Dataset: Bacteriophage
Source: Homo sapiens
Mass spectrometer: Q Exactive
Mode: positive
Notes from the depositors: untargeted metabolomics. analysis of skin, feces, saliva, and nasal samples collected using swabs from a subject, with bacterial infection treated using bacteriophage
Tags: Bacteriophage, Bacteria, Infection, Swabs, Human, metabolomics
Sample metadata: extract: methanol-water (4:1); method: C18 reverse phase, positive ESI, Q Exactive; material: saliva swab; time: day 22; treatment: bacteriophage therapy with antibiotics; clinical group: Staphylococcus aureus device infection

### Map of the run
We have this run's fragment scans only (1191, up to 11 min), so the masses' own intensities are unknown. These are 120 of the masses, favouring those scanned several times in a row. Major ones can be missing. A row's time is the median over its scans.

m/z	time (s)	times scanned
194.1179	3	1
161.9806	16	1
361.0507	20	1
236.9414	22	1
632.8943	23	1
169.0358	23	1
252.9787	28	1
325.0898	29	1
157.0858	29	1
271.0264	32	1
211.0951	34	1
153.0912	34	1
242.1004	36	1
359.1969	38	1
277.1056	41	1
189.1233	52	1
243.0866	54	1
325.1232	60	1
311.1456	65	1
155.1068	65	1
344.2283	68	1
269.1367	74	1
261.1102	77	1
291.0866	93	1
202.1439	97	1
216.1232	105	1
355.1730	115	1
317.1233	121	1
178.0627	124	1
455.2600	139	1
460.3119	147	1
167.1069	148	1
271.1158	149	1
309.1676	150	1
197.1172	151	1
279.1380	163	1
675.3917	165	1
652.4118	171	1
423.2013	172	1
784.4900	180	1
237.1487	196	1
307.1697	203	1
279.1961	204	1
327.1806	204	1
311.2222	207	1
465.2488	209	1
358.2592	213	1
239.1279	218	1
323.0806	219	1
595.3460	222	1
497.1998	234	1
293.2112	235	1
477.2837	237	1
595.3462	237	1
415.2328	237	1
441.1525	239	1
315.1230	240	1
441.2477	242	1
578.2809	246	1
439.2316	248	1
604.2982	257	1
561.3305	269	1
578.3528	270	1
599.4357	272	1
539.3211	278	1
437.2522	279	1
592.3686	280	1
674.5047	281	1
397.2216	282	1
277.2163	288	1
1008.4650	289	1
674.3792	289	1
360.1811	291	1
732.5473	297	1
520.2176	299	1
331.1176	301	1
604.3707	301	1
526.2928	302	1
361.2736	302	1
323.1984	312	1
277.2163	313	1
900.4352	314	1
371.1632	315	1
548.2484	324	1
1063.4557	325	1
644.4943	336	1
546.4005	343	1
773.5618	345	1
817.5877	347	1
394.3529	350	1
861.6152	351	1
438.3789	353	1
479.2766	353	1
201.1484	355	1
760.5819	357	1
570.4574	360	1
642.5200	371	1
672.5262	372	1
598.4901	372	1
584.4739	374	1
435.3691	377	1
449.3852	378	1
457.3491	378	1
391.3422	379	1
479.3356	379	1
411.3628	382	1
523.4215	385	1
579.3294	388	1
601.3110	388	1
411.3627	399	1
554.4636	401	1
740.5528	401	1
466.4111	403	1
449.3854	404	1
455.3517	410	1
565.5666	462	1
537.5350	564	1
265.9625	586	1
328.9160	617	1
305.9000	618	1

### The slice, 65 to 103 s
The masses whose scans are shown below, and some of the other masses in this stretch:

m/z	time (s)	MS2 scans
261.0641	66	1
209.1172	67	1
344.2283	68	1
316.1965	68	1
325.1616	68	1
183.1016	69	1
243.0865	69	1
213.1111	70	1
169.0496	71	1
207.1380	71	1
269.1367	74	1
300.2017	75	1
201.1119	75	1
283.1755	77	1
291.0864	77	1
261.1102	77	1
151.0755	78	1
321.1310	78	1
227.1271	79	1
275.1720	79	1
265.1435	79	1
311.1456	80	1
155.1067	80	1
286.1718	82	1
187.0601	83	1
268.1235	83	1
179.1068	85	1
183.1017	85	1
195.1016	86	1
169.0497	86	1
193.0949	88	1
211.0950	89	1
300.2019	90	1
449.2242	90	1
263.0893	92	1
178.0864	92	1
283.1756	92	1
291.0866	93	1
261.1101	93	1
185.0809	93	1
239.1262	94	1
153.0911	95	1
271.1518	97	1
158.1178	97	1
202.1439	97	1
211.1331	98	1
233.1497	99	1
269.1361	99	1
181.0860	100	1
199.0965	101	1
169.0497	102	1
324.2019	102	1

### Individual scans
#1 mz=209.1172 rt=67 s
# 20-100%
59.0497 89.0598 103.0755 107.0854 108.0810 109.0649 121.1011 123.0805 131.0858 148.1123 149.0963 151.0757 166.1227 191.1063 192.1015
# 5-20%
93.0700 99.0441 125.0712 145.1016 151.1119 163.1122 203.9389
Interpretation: Likely formula C12H16O3 ([M+H]+, ion C12H17O3+).
Annotated peaks:
  m/z 59.0497 C3H7O+ loss of C9H10O2
  m/z 93.0700 C7H9+ loss of C5H8O3
  m/z 99.0441 C5H7O2+ loss of C7H10O
  m/z 103.0755 C5H11O2+ loss of C7H6O
  m/z 107.0854 C8H11+ loss of C4H6O3
  m/z 109.0649 C7H9O+ loss of C5H8O2
  m/z 121.1011 C9H13+ loss of C3H4O3
  m/z 123.0805 C8H11O+ loss of C4H6O2
  m/z 131.0858 C10H11+ loss of C2H6O3
  m/z 145.1016 C11H13+ loss of CH2O2 + H2O
  m/z 149.0963 C10H13O+ loss of C2H4O2
  m/z 151.0757 C9H11O2+ loss of C3H6O
  m/z 151.1119 C10H15O+ loss of C2H2O2
  m/z 163.1122 C11H15O+ loss of CH2O2
  m/z 191.1063 C12H15O2+ loss of H2O

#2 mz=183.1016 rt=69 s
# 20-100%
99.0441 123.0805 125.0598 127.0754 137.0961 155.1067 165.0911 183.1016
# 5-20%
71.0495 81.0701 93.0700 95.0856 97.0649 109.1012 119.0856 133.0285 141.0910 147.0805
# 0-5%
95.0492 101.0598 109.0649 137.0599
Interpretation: Likely formula C10H14O3 ([M+H]+, ion C10H15O3+).
Annotated peaks:
  m/z 71.0495 C4H7O+ loss of C6H8O2
  m/z 81.0701 C6H9+ loss of C4H6O3
  m/z 93.0700 C7H9+ loss of C3H6O3
  m/z 95.0492 C6H7O+ loss of C4H8O2
  m/z 95.0856 C7H11+ loss of C3H4O3
  m/z 97.0649 C6H9O+ loss of C4H6O2
  m/z 99.0441 C5H7O2+ loss of C5H8O
  m/z 109.1012 C8H13+ loss of C2H2O3
  m/z 119.0856 C9H11+ loss of CH2O2 + H2O
  m/z 123.0805 C8H11O+ loss of C2H4O2
  m/z 125.0598 C7H9O2+ loss of C3H6O
  m/z 127.0754 C7H11O2+ loss of C3H4O
  m/z 137.0961 C9H13O+ loss of CH2O2
  m/z 141.0910 C8H13O2+ loss of C2H2O
  m/z 147.0805 C10H11O+ loss of 2 H2O
  m/z 155.1067 C9H15O2+ loss of CO
  m/z 165.0911 C10H13O2+ loss of H2O
  m/z 183.1016 C10H15O3+ (precursor)

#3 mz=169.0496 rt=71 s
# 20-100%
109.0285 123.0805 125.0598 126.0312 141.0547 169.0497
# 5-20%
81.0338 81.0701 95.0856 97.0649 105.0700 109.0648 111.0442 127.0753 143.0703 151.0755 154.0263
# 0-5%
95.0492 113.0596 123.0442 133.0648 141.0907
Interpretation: Likely formula C8H8O4 ([M+H]+, ion C8H9O4+).
Chance of each structure for C8H8O4 [M+H]+:
  18% 2,6-Dimethoxyquinone, COC1=CC(=O)C=C(OC)C1=O
  14% 2,5-Dimethoxy-1,4-benzoquinone, COC1=CC(=O)C(OC)=CC1=O
  5% 4,5-dimethoxycyclohexa-3,5-diene-1,2-dione, COC1=CC(=O)C(=O)C=C1OC
  4% 3,5-dimethoxycyclohexa-3,5-diene-1,2-dione, COC1=CC(=O)C(=O)C(OC)=C1
  59% something else
Annotated peaks:
  m/z 81.0338 C5H5O+ loss of C3H4O3
  m/z 81.0701 C6H9+ loss of C2O4
  m/z 95.0492 C6H7O+ loss of C2H2O3
  m/z 97.0649 C6H9O+ loss of C2O3
  m/z 109.0285 C6H5O2+ loss of C2H4O2
  m/z 111.0442 C6H7O2+ loss of C2H2O2
  m/z 113.0596 C6H9O2+ loss of C2O2
  m/z 123.0442 C7H7O2+ loss of CH2O2
  m/z 125.0598 C7H9O2+ loss of CO2
  m/z 126.0312 C6H6O3+•
  m/z 141.0547 C7H9O3+ loss of CO
  m/z 169.0497 C8H9O4+ (precursor)

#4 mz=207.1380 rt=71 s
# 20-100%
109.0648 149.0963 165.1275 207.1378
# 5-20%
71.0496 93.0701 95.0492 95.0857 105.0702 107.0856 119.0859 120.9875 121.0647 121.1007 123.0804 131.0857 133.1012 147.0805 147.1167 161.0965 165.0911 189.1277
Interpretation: Likely formula C13H18O2 ([M+H]+, ion C13H19O2+).
Chance of each structure for C13H18O2 [M+H]+:
  7% 4-Oxo-b-ionone, CC(=O)C=CC1=C(C)C(=O)CCC1(C)C
  6% CC1=CCC2(O1)C(C)=CC(=O)CC2(C)C
  5% 3,5,5-trimethyl-4-[(E)-3-oxobut-1-enyl]cyclohex-3-en-1-one, CC(=O)C=CC1=C(C)CC(=O)CC1(C)C
  82% something else
Annotated peaks:
  m/z 71.0496 C4H7O+ loss of C9H12O
  m/z 93.0701 C7H9+ loss of C6H10O2
  m/z 95.0492 C6H7O+ loss of C7H12O
  m/z 95.0857 C7H11+ loss of C6H8O2
  m/z 105.0702 C8H9+ loss of C5H10O2
  m/z 107.0856 C8H11+ loss of C5H8O2
  m/z 109.0648 C7H9O+ loss of C6H10O
  m/z 119.0859 C9H11+ loss of C4H8O2
  m/z 121.0647 C8H9O+ loss of C5H10O
  m/z 121.1007 C9H13+ loss of C4H6O2
  m/z 123.0804 C8H11O+ loss of C5H8O
  m/z 131.0857 C10H11+ loss of C3H8O2
  m/z 133.1012 C10H13+ loss of C3H6O2
  m/z 147.0805 C10H11O+ loss of C3H8O
  m/z 147.1167 C11H15+ loss of C2H4O2
  m/z 149.0963 C10H13O+ loss of C3H6O
  m/z 161.0965 C11H13O+ loss of C2H6O
  m/z 165.0911 C10H13O2+ loss of C3H6
  m/z 165.1275 C11H17O+ loss of C2H2O
  m/z 189.1277 C13H17O+ loss of H2O
  m/z 207.1378 C13H19O2+ (precursor)

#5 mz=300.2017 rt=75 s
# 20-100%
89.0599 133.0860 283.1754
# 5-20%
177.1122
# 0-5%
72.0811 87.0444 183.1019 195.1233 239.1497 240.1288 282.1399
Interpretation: Hexaethylene glycol, OCCOCCOCCOCCOCCOCCO; C12H26O7, [M+NH4]+. No standard was run. Likely class: Organooxygen compounds.
Chance of each structure for C12H26O7 [M+NH4]+:
  94% Hexaethylene glycol, OCCOCCOCCOCCOCCOCCO
  6% something else
Annotated peaks:
  m/z 89.0599 C4H9O2+ (*CCOCCO)
  m/z 133.0860 C6H13O3+ (*CCOCCOCCO)
  m/z 283.1754 C12H27O7+ loss of NH3

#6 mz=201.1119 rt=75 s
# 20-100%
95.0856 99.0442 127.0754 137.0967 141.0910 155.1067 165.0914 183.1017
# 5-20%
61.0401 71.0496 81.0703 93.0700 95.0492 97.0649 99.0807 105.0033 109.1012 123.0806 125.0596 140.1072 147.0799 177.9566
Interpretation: The ion is C10H17O4+.
Annotated peaks:
  m/z 71.0496 C4H7O+ loss of C6H10O3
  m/z 81.0703 C6H9+ loss of C4H8O4
  m/z 93.0700 C7H9+ loss of C3H8O4
  m/z 95.0492 C6H7O+ loss of C4H10O3
  m/z 95.0856 C7H11+ loss of C3H6O4
  m/z 97.0649 C6H9O+ loss of C4H8O3
  m/z 99.0442 C5H7O2+ loss of C5H10O2
  m/z 99.0807 C6H11O+ loss of C4H6O3
  m/z 109.1012 C8H13+ loss of C2H4O4
  m/z 123.0806 C8H11O+ loss of C2H6O3
  m/z 125.0596 C7H9O2+ loss of C3H8O2
  m/z 127.0754 C7H11O2+ loss of C3H6O2
  m/z 137.0967 C9H13O+ loss of CH2O2 + H2O
  m/z 141.0910 C8H13O2+ loss of C2H4O2
  m/z 147.0799 C10H11O+ loss of 3 H2O
  m/z 155.1067 C9H15O2+ loss of CH2O2
  m/z 165.0914 C10H13O2+ loss of 2 H2O
  m/z 183.1017 C10H15O3+ loss of H2O

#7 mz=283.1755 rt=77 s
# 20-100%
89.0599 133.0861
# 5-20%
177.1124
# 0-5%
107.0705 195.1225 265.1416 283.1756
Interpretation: Comes out with scan 5, and the two masses fit one molecule, C12H26O7, as [M+NH4]+ there and [M+H]+ here. [M+H]+ of Hexaethylene glycol (C12H26O7); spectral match. OCCOCCOCCOCCOCCOCCO.
Annotated peaks:
  m/z 89.0599 C4H9O2+ (*CCOCCO)
  m/z 133.0861 C6H13O3+ (*CCOCCOCCO)
  m/z 177.1124 C8H17O4+ (*CCOCCOCCOCCO)
  m/z 195.1225 C8H19O5+ (*OCCOCCOCCOCCO)
  m/z 283.1756 C12H27O7+ (precursor)

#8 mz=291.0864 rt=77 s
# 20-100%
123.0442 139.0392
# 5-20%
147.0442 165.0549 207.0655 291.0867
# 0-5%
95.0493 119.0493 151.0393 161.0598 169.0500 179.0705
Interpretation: [M+H]+ of epicatechin (C15H14O6); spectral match. Oc1cc(O)c2c(c1)OC(c1ccc(O)c(O)c1)C(O)C2 Alternative with the same formula: 3`,4,4`,5,7-Pentahydroxyflavan (Oc1cc(O)c2c(c1)OC(c1ccc(O)c(O)c1)CC2O).
Annotated peaks:
  m/z 95.0493 C6H7O+ loss of C9H8O5
  m/z 119.0493 C8H7O+ loss of C7H8O5
  m/z 123.0442 C7H7O2+ loss of C8H8O4
  m/z 139.0392 C7H7O3+ loss of C8H8O3
  m/z 147.0442 C9H7O2+ loss of C6H8O4
  m/z 151.0393 C8H7O3+ loss of C7H8O3
  m/z 161.0598 C10H9O2+ loss of C5H6O4
  m/z 165.0549 C9H9O3+ loss of C6H6O3
  m/z 169.0500 C8H9O4+ loss of C7H6O2
  m/z 179.0705 C10H11O3+ loss of C5H4O3
  m/z 207.0655 C11H11O4+ loss of C4H4O2
  m/z 291.0867 C15H15O6+ (precursor)

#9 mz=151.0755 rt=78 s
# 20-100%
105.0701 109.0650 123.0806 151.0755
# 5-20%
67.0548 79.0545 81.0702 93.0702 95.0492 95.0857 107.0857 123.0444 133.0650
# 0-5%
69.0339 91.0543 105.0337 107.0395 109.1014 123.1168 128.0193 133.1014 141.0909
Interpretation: The ion is C9H11O2+.
Annotated peaks:
  m/z 67.0548 C5H7+ loss of C4H4O2
  m/z 79.0545 C6H7+ loss of C3H4O2
  m/z 81.0702 C6H9+ loss of C3H2O2
  m/z 91.0543 C7H7+ loss of C2H4O2
  m/z 93.0702 C7H9+ loss of C2H2O2
  m/z 95.0492 C6H7O+ loss of C3H4O
  m/z 95.0857 C7H11+ loss of C2O2
  m/z 105.0701 C8H9+ loss of CH2O2
  m/z 107.0857 C8H11+ loss of CO2
  m/z 109.0650 C7H9O+ loss of C2H2O
  m/z 123.0444 C7H7O2+ loss of C2H4
  m/z 123.0806 C8H11O+ loss of CO
  m/z 133.0650 C9H9O+ loss of H2O
  m/z 151.0755 C9H11O2+ (precursor)

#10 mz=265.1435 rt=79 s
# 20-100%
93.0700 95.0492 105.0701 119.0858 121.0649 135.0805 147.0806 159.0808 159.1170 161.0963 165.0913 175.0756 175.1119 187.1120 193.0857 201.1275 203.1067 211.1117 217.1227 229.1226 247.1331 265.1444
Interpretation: The ion is C15H21O4+.
Annotated peaks:
  m/z 93.0700 C7H9+ loss of C8H12O4
  m/z 95.0492 C6H7O+ loss of C9H14O3
  m/z 105.0701 C8H9+ loss of C7H12O4
  m/z 119.0858 C9H11+ loss of C6H10O4
  m/z 121.0649 C8H9O+ loss of C7H12O3
  m/z 135.0805 C9H11O+ loss of C6H10O3
  m/z 147.0806 C10H11O+ loss of C5H10O3
  m/z 159.0808 C11H11O+ loss of C4H10O3
  m/z 159.1170 C12H15+ loss of C3H6O4
  m/z 161.0963 C11H13O+ loss of C4H8O3
  m/z 165.0913 C10H13O2+ loss of C5H8O2
  m/z 175.0756 C11H11O2+ loss of C4H10O2
  m/z 175.1119 C12H15O+ loss of C3H6O3
  m/z 187.1120 C13H15O+ loss of C2H6O3
  m/z 193.0857 C11H13O3+ loss of C4H8O
  m/z 201.1275 C14H17O+ loss of CH2O2 + H2O
  m/z 203.1067 C13H15O2+ loss of C2H6O2
  m/z 211.1117 C15H15O+ loss of 3 H2O
  m/z 217.1227 C14H17O2+ loss of CH4O2
  m/z 229.1226 C15H17O2+ loss of 2 H2O
  m/z 247.1331 C15H19O3+ loss of H2O
  m/z 265.1444 C15H21O4+ (precursor)

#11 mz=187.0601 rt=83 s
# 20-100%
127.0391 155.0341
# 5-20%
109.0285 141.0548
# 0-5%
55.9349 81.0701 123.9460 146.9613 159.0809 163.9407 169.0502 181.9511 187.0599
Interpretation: Likely formula C8H10O5 ([M+H]+, ion C8H11O5+).
Chance of each structure for C8H10O5 [M+H]+:
  8% 5,6-dimethoxybenzene-1,2,4-triol, COc1c(O)cc(O)c(O)c1OC
  7% 3,6-dimethoxybenzene-1,2,4-triol, COc1cc(O)c(OC)c(O)c1O (in silico)
  4% 2,4-dimethoxybenzene-1,3,5-triol, COc1c(O)cc(O)c(OC)c1O
  4% 4R-Talactone B, COC(=O)CC1=C(O)C(=O)OC1C
  77% something else
Annotated peaks:
  m/z 109.0285 C6H5O2+ loss of C2H6O3
  m/z 127.0391 C6H7O3+ loss of C2H4O2
  m/z 141.0548 C7H9O3+ loss of CH2O2
  m/z 155.0341 C7H7O4+ loss of CH4O
  m/z 187.0599 C8H11O5+ (precursor)

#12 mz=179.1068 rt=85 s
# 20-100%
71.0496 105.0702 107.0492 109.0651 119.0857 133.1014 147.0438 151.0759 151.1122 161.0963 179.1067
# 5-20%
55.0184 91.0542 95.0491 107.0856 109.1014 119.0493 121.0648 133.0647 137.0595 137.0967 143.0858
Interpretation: Likely formula C11H14O2 ([M+H]+, ion C11H15O2+).
Chance of each structure:
  19% Loliolide, CC1(C)CC(O)CC2(C)OC(=O)C=C12 as [M+H-H2O]+
  4% 4a,7-dimethyl-6,8a-dihydro-5H-chromen-2-one, CC1=CC2OC(=O)C=CC2(C)CC1 as [M+H]+
  77% something else
Annotated peaks:
  m/z 55.0184 C3H3O+ loss of C8H12O
  m/z 71.0496 C4H7O+ loss of C7H8O
  m/z 91.0542 C7H7+ loss of C4H8O2
  m/z 95.0491 C6H7O+ loss of C5H8O
  m/z 105.0702 C8H9+ loss of C3H6O2
  m/z 107.0492 C7H7O+ loss of C4H8O
  m/z 107.0856 C8H11+ loss of C3H4O2
  m/z 109.0651 C7H9O+ loss of C4H6O
  m/z 109.1014 C8H13+ loss of C3H2O2
  m/z 119.0493 C8H7O+ loss of C3H8O
  m/z 119.0857 C9H11+ loss of C2H4O2
  m/z 121.0648 C8H9O+ loss of C3H6O
  m/z 133.0647 C9H9O+ loss of C2H6O
  m/z 133.1014 C10H13+ loss of CH2O2
  m/z 137.0595 C8H9O2+ loss of C3H6
  m/z 137.0967 C9H13O+ loss of C2H2O
  m/z 143.0858 C11H11+ loss of 2 H2O
  m/z 151.0759 C9H11O2+ loss of C2H4
  m/z 151.1122 C10H15O+ loss of CO
  m/z 161.0963 C11H13O+ loss of H2O
  m/z 179.1067 C11H15O2+ (precursor)

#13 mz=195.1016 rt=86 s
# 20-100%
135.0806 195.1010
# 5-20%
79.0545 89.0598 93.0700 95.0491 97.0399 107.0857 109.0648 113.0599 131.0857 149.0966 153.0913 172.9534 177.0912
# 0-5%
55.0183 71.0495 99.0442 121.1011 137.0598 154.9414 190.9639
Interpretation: The ion is C11H15O3+.
Annotated peaks:
  m/z 71.0495 C4H7O+ loss of C7H8O2
  m/z 79.0545 C6H7+ loss of C5H8O3
  m/z 93.0700 C7H9+ loss of C4H6O3
  m/z 95.0491 C6H7O+ loss of C5H8O2
  m/z 107.0857 C8H11+ loss of C3H4O3
  m/z 109.0648 C7H9O+ loss of C4H6O2
  m/z 113.0599 C6H9O2+ loss of C5H6O
  m/z 131.0857 C10H11+ loss of CH2O2 + H2O
  m/z 135.0806 C9H11O+ loss of C2H4O2
  m/z 137.0598 C8H9O2+ loss of C3H6O
  m/z 149.0966 C10H13O+ loss of CH2O2
  m/z 153.0913 C9H13O2+ loss of C2H2O
  m/z 177.0912 C11H13O2+ loss of H2O
  m/z 195.1010 C11H15O3+ (precursor)

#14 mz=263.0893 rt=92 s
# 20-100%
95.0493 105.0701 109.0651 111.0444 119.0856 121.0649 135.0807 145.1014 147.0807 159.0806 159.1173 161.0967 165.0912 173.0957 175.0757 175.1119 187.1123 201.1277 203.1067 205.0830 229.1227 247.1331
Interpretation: The ion is C12H16NaO5+. Another ion of the same compound would help confirm this.
Annotated peaks:
  m/z 95.0493 C6H7O+ loss of C6H9NaO4
  m/z 105.0701 C8H9+ loss of C4H7NaO5
  m/z 109.0651 C7H9O+ loss of C5H7NaO4
  m/z 111.0444 C6H7O2+ loss of C6H9NaO3
  m/z 119.0856 C9H11+ loss of C3H5NaO5
  m/z 121.0649 C8H9O+ loss of C4H7NaO4
  m/z 135.0807 C9H11O+ loss of C3H5NaO4
  m/z 145.1014 C11H13+ loss of CH3NaO5
  m/z 147.0807 C10H11O+ loss of C2H5NaO4
  m/z 159.0806 C11H11O+
  m/z 161.0967 C11H13O+ loss of CH3NaO4
  m/z 165.0912 C10H13O2+ loss of C2H3NaO3
  m/z 175.0757 C11H11O2+
  m/z 205.0830 C10H14NaO3+ loss of C2H2O2

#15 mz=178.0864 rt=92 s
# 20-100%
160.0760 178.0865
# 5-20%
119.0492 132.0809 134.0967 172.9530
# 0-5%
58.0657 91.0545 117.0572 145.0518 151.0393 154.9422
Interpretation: The ion is C10H12NO2+.
Annotated peaks:
  m/z 58.0657 C3H8N+ loss of C7H4O2
  m/z 119.0492 C8H7O+ loss of C2H5NO
  m/z 132.0809 C9H10N+ loss of CH2O2
  m/z 134.0967 C9H12N+ loss of CO2
  m/z 160.0760 C10H10NO+ loss of H2O
  m/z 178.0865 C10H12NO2+ (precursor)

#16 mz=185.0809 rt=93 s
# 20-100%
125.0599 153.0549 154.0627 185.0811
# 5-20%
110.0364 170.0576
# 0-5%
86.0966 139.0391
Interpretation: [M+H]+ of 3,4,5-Trimethoxyphenol (C9H12O4); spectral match. O(C)c1cc(O)cc(OC)c1OC.
Annotated peaks:
  m/z 125.0599 C7H9O2+ loss of C2H4O2
  m/z 139.0391 C7H7O3+ loss of C2H6O
  m/z 153.0549 C8H9O3+ loss of CH4O
  m/z 154.0627 C8H10O3+•
  m/z 185.0811 C9H13O4+ (precursor)

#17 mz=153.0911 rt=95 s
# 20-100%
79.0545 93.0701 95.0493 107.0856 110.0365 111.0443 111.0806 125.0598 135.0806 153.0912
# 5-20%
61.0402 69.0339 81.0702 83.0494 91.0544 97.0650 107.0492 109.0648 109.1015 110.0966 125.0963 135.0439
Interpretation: The ion is C9H13O2+.
Annotated peaks:
  m/z 69.0339 C4H5O+ loss of C5H8O
  m/z 79.0545 C6H7+ loss of C3H6O2
  m/z 81.0702 C6H9+ loss of C3H4O2
  m/z 83.0494 C5H7O+ loss of C4H6O
  m/z 91.0544 C7H7+ loss of C2H6O2
  m/z 93.0701 C7H9+ loss of C2H4O2
  m/z 95.0493 C6H7O+ loss of C3H6O
  m/z 97.0650 C6H9O+ loss of C3H4O
  m/z 107.0492 C7H7O+ loss of C2H6O
  m/z 107.0856 C8H11+ loss of CH2O2
  m/z 109.0648 C7H9O+ loss of C2H4O
  m/z 109.1015 C8H13+ loss of CO2
  m/z 110.0365 C6H6O2+•
  m/z 111.0443 C6H7O2+ loss of C3H6
  m/z 111.0806 C7H11O+ loss of C2H2O
  m/z 125.0598 C7H9O2+ loss of C2H4
  m/z 125.0963 C8H13O+ loss of CO
  m/z 135.0806 C9H11O+ loss of H2O
  m/z 153.0912 C9H13O2+ (precursor)

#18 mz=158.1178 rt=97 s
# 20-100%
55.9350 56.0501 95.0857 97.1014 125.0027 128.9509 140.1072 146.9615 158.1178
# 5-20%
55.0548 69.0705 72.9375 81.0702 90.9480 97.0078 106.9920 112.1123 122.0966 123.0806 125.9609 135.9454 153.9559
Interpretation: The ion is C8H16NO2+.
Annotated peaks:
  m/z 55.0548 C4H7+ loss of C4H9NO2
  m/z 56.0501 C3H6N+ loss of C5H10O2
  m/z 69.0705 C5H9+ loss of C3H7NO2
  m/z 81.0702 C6H9+ loss of C2H7NO2
  m/z 95.0857 C7H11+ loss of CH5NO2
  m/z 97.1014 C7H13+ loss of CH3NO2
  m/z 112.1123 C7H14N+ loss of CH2O2
  m/z 122.0966 C8H12N+ loss of 2 H2O
  m/z 123.0806 C8H11O+ loss of H2O + NH3
  m/z 140.1072 C8H14NO+ loss of H2O
  m/z 158.1178 C8H16NO2+ (precursor)

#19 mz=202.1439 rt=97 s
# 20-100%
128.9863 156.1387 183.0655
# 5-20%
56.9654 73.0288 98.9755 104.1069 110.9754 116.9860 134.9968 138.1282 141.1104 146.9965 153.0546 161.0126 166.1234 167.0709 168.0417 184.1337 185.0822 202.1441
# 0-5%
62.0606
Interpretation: Likely formula C10H19NO3 ([M+H]+, ion C10H20NO3+).
Annotated peaks:
  m/z 62.0606 C2H8NO+ loss of C8H12O2
  m/z 73.0288 C3H5O2+ loss of C7H15NO
  m/z 104.1069 C5H14NO+ loss of C5H6O2
  m/z 138.1282 C9H16N+ loss of CH2O2 + H2O
  m/z 156.1387 C9H18NO+ loss of CH2O2
  m/z 166.1234 C10H16NO+ loss of 2 H2O
  m/z 184.1337 C10H18NO2+ loss of H2O
  m/z 202.1441 C10H20NO3+ (precursor)

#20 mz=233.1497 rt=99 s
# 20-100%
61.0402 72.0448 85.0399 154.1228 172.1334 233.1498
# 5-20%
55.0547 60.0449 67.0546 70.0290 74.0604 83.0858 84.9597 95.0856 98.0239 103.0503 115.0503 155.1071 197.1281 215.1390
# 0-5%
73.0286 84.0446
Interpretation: The ion is C10H21N2O4+.
Annotated peaks:
  m/z 55.0547 C4H7+ loss of C6H14N2O4
  m/z 60.0449 C2H6NO+ loss of C8H15NO3
  m/z 67.0546 C5H7+ loss of C5H14N2O4
  m/z 70.0290 C3H4NO+ loss of C7H17NO3
  m/z 72.0448 C3H6NO+ loss of C7H15NO3
  m/z 73.0286 C3H5O2+ loss of C7H16N2O2
  m/z 74.0604 C3H8NO+ loss of C7H13NO3
  m/z 83.0858 C6H11+ loss of C4H10N2O4
  m/z 84.0446 C4H6NO+ loss of C6H15NO3
  m/z 85.0399 C3H5N2O+ loss of C7H16O3
  m/z 95.0856 C7H11+ loss of C3H10N2O4
  m/z 98.0239 C4H4NO2+
  m/z 103.0503 C3H7N2O2+ loss of C7H14O2
  m/z 115.0503 C4H7N2O2+ loss of C6H14O2
  m/z 154.1228 C9H16NO+ loss of CH5NO3
  m/z 155.1071 C9H15O2+ loss of CH6N2O2
  m/z 172.1334 C9H18NO2+ loss of CH3NO2
  m/z 197.1281 C10H17N2O2+ loss of 2 H2O
  m/z 215.1390 C10H19N2O3+ loss of H2O
  m/z 233.1498 C10H21N2O4+ (precursor)

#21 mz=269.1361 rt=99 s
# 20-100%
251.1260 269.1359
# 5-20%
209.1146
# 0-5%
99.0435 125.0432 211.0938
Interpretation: The ion is C12H22NaO5+.
Annotated peaks:
  m/z 99.0435 C5H7O2+ loss of C7H15NaO3
  m/z 209.1146 C10H18NaO3+ loss of C2H4O2
  m/z 211.0938 C9H16NaO4+ loss of C3H6O
  m/z 251.1260 C12H20NaO4+ loss of H2O
  m/z 269.1359 C12H22NaO5+ (precursor)

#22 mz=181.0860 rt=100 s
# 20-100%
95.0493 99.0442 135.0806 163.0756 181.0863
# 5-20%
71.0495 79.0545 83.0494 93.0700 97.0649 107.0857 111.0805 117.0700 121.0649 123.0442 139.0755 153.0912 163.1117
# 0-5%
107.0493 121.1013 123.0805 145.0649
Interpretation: The ion is C10H13O3+.
Annotated peaks:
  m/z 71.0495 C4H7O+ loss of C6H6O2
  m/z 79.0545 C6H7+ loss of C4H6O3
  m/z 83.0494 C5H7O+ loss of C5H6O2
  m/z 93.0700 C7H9+ loss of C3H4O3
  m/z 95.0493 C6H7O+ loss of C4H6O2
  m/z 97.0649 C6H9O+ loss of C4H4O2
  m/z 99.0442 C5H7O2+ loss of C5H6O
  m/z 107.0493 C7H7O+ loss of C3H6O2
  m/z 107.0857 C8H11+ loss of C2H2O3
  m/z 111.0805 C7H11O+ loss of C3H2O2
  m/z 117.0700 C9H9+ loss of CH2O2 + H2O
  m/z 121.0649 C8H9O+ loss of C2H4O2
  m/z 123.0442 C7H7O2+ loss of C3H6O
  m/z 123.0805 C8H11O+ loss of C2H2O2
  m/z 135.0806 C9H11O+ loss of CH2O2
  m/z 139.0755 C8H11O2+ loss of C2H2O
  m/z 145.0649 C10H9O+ loss of 2 H2O
  m/z 153.0912 C9H13O2+ loss of CO
  m/z 163.0756 C10H11O2+ loss of H2O
  m/z 181.0863 C10H13O3+ (precursor)

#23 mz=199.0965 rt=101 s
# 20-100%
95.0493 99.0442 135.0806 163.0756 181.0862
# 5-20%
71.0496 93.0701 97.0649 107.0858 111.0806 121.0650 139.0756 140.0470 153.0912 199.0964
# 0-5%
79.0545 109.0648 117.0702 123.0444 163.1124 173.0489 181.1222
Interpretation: The ion is C10H15O4+.
Annotated peaks:
  m/z 71.0496 C4H7O+ loss of C6H8O3
  m/z 93.0701 C7H9+ loss of C3H6O4
  m/z 95.0493 C6H7O+ loss of C4H8O3
  m/z 97.0649 C6H9O+ loss of C4H6O3
  m/z 99.0442 C5H7O2+ loss of C5H8O2
  m/z 107.0858 C8H11+ loss of C2H4O4
  m/z 111.0806 C7H11O+ loss of C3H4O3
  m/z 121.0650 C8H9O+ loss of C2H6O3
  m/z 135.0806 C9H11O+ loss of CH2O2 + H2O
  m/z 139.0756 C8H11O2+ loss of C2H4O2
  m/z 153.0912 C9H13O2+ loss of CH2O2
  m/z 163.0756 C10H11O2+ loss of 2 H2O
  m/z 181.0862 C10H13O3+ loss of H2O
  m/z 199.0964 C10H15O4+ (precursor)

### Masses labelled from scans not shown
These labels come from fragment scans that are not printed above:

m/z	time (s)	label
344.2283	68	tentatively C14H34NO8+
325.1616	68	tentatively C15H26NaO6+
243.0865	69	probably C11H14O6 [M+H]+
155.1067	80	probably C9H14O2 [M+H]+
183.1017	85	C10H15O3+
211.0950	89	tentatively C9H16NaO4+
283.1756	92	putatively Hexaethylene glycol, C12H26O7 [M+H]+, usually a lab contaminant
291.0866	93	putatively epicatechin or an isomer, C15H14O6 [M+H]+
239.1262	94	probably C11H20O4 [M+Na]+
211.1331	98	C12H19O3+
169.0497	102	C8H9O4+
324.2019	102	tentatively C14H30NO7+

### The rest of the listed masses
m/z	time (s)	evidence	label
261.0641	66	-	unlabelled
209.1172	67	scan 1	probably C12H16O3 [M+H]+
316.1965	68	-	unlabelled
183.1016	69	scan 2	probably C10H14O3 [M+H]+
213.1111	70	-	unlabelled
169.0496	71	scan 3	probably C8H8O4 [M+H]+
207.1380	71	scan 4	probably C13H18O2 [M+H]+
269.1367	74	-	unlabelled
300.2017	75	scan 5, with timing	probably [M+NH4]+ of the molecule that gives 283.1755 (putatively Hexaethylene glycol), usually a lab contaminant
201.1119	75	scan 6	C10H17O4+
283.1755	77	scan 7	putatively Hexaethylene glycol, C12H26O7 [M+H]+, usually a lab contaminant
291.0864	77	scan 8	putatively epicatechin or an isomer, C15H14O6 [M+H]+
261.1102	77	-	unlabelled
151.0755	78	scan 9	C9H11O2+
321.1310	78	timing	probably [M+K]+ of the molecule that gives 283.1755 (putatively Hexaethylene glycol), usually a lab contaminant
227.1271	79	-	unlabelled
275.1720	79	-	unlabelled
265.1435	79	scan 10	C15H21O4+
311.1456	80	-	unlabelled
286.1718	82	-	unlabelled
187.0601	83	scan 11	probably C8H10O5 [M+H]+
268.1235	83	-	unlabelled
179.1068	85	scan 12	probably C11H14O2 [M+H]+
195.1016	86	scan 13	C11H15O3+
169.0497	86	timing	probably [M+H-H2O]+ of the molecule that gives 187.0601 (C8H10O5)
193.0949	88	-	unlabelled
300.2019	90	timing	probably [M+NH4]+ of the molecule that gives 283.1756 (putatively Hexaethylene glycol), usually a lab contaminant
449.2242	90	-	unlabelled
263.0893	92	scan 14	probably C12H16NaO5+
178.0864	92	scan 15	C10H12NO2+
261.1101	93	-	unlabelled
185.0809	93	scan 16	putatively 3,4,5-Trimethoxyphenol, C9H12O4 [M+H]+
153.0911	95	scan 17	C9H13O2+
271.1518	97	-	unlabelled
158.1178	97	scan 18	C8H16NO2+
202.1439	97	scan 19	probably C10H19NO3 [M+H]+
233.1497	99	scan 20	C10H21N2O4+
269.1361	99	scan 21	C12H22NaO5+
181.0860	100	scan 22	C10H13O3+
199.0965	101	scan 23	C10H15O4+

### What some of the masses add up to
- At 77 s, 3 masses probably come from one molecule, putatively Hexaethylene glycol (C12H26O7), usually a lab contaminant: 283.1755 [M+H]+, 300.2017 [M+NH4]+ and 321.1310 [M+K]+.
- At 83 s, 2 masses probably come from one molecule, C8H10O5: 187.0601 [M+H]+ and 169.0497 [M+H-H2O]+.
- At 92 s, 2 masses probably come from one molecule, putatively Hexaethylene glycol (C12H26O7), usually a lab contaminant: 283.1756 [M+H]+ and 300.2019 [M+NH4]+.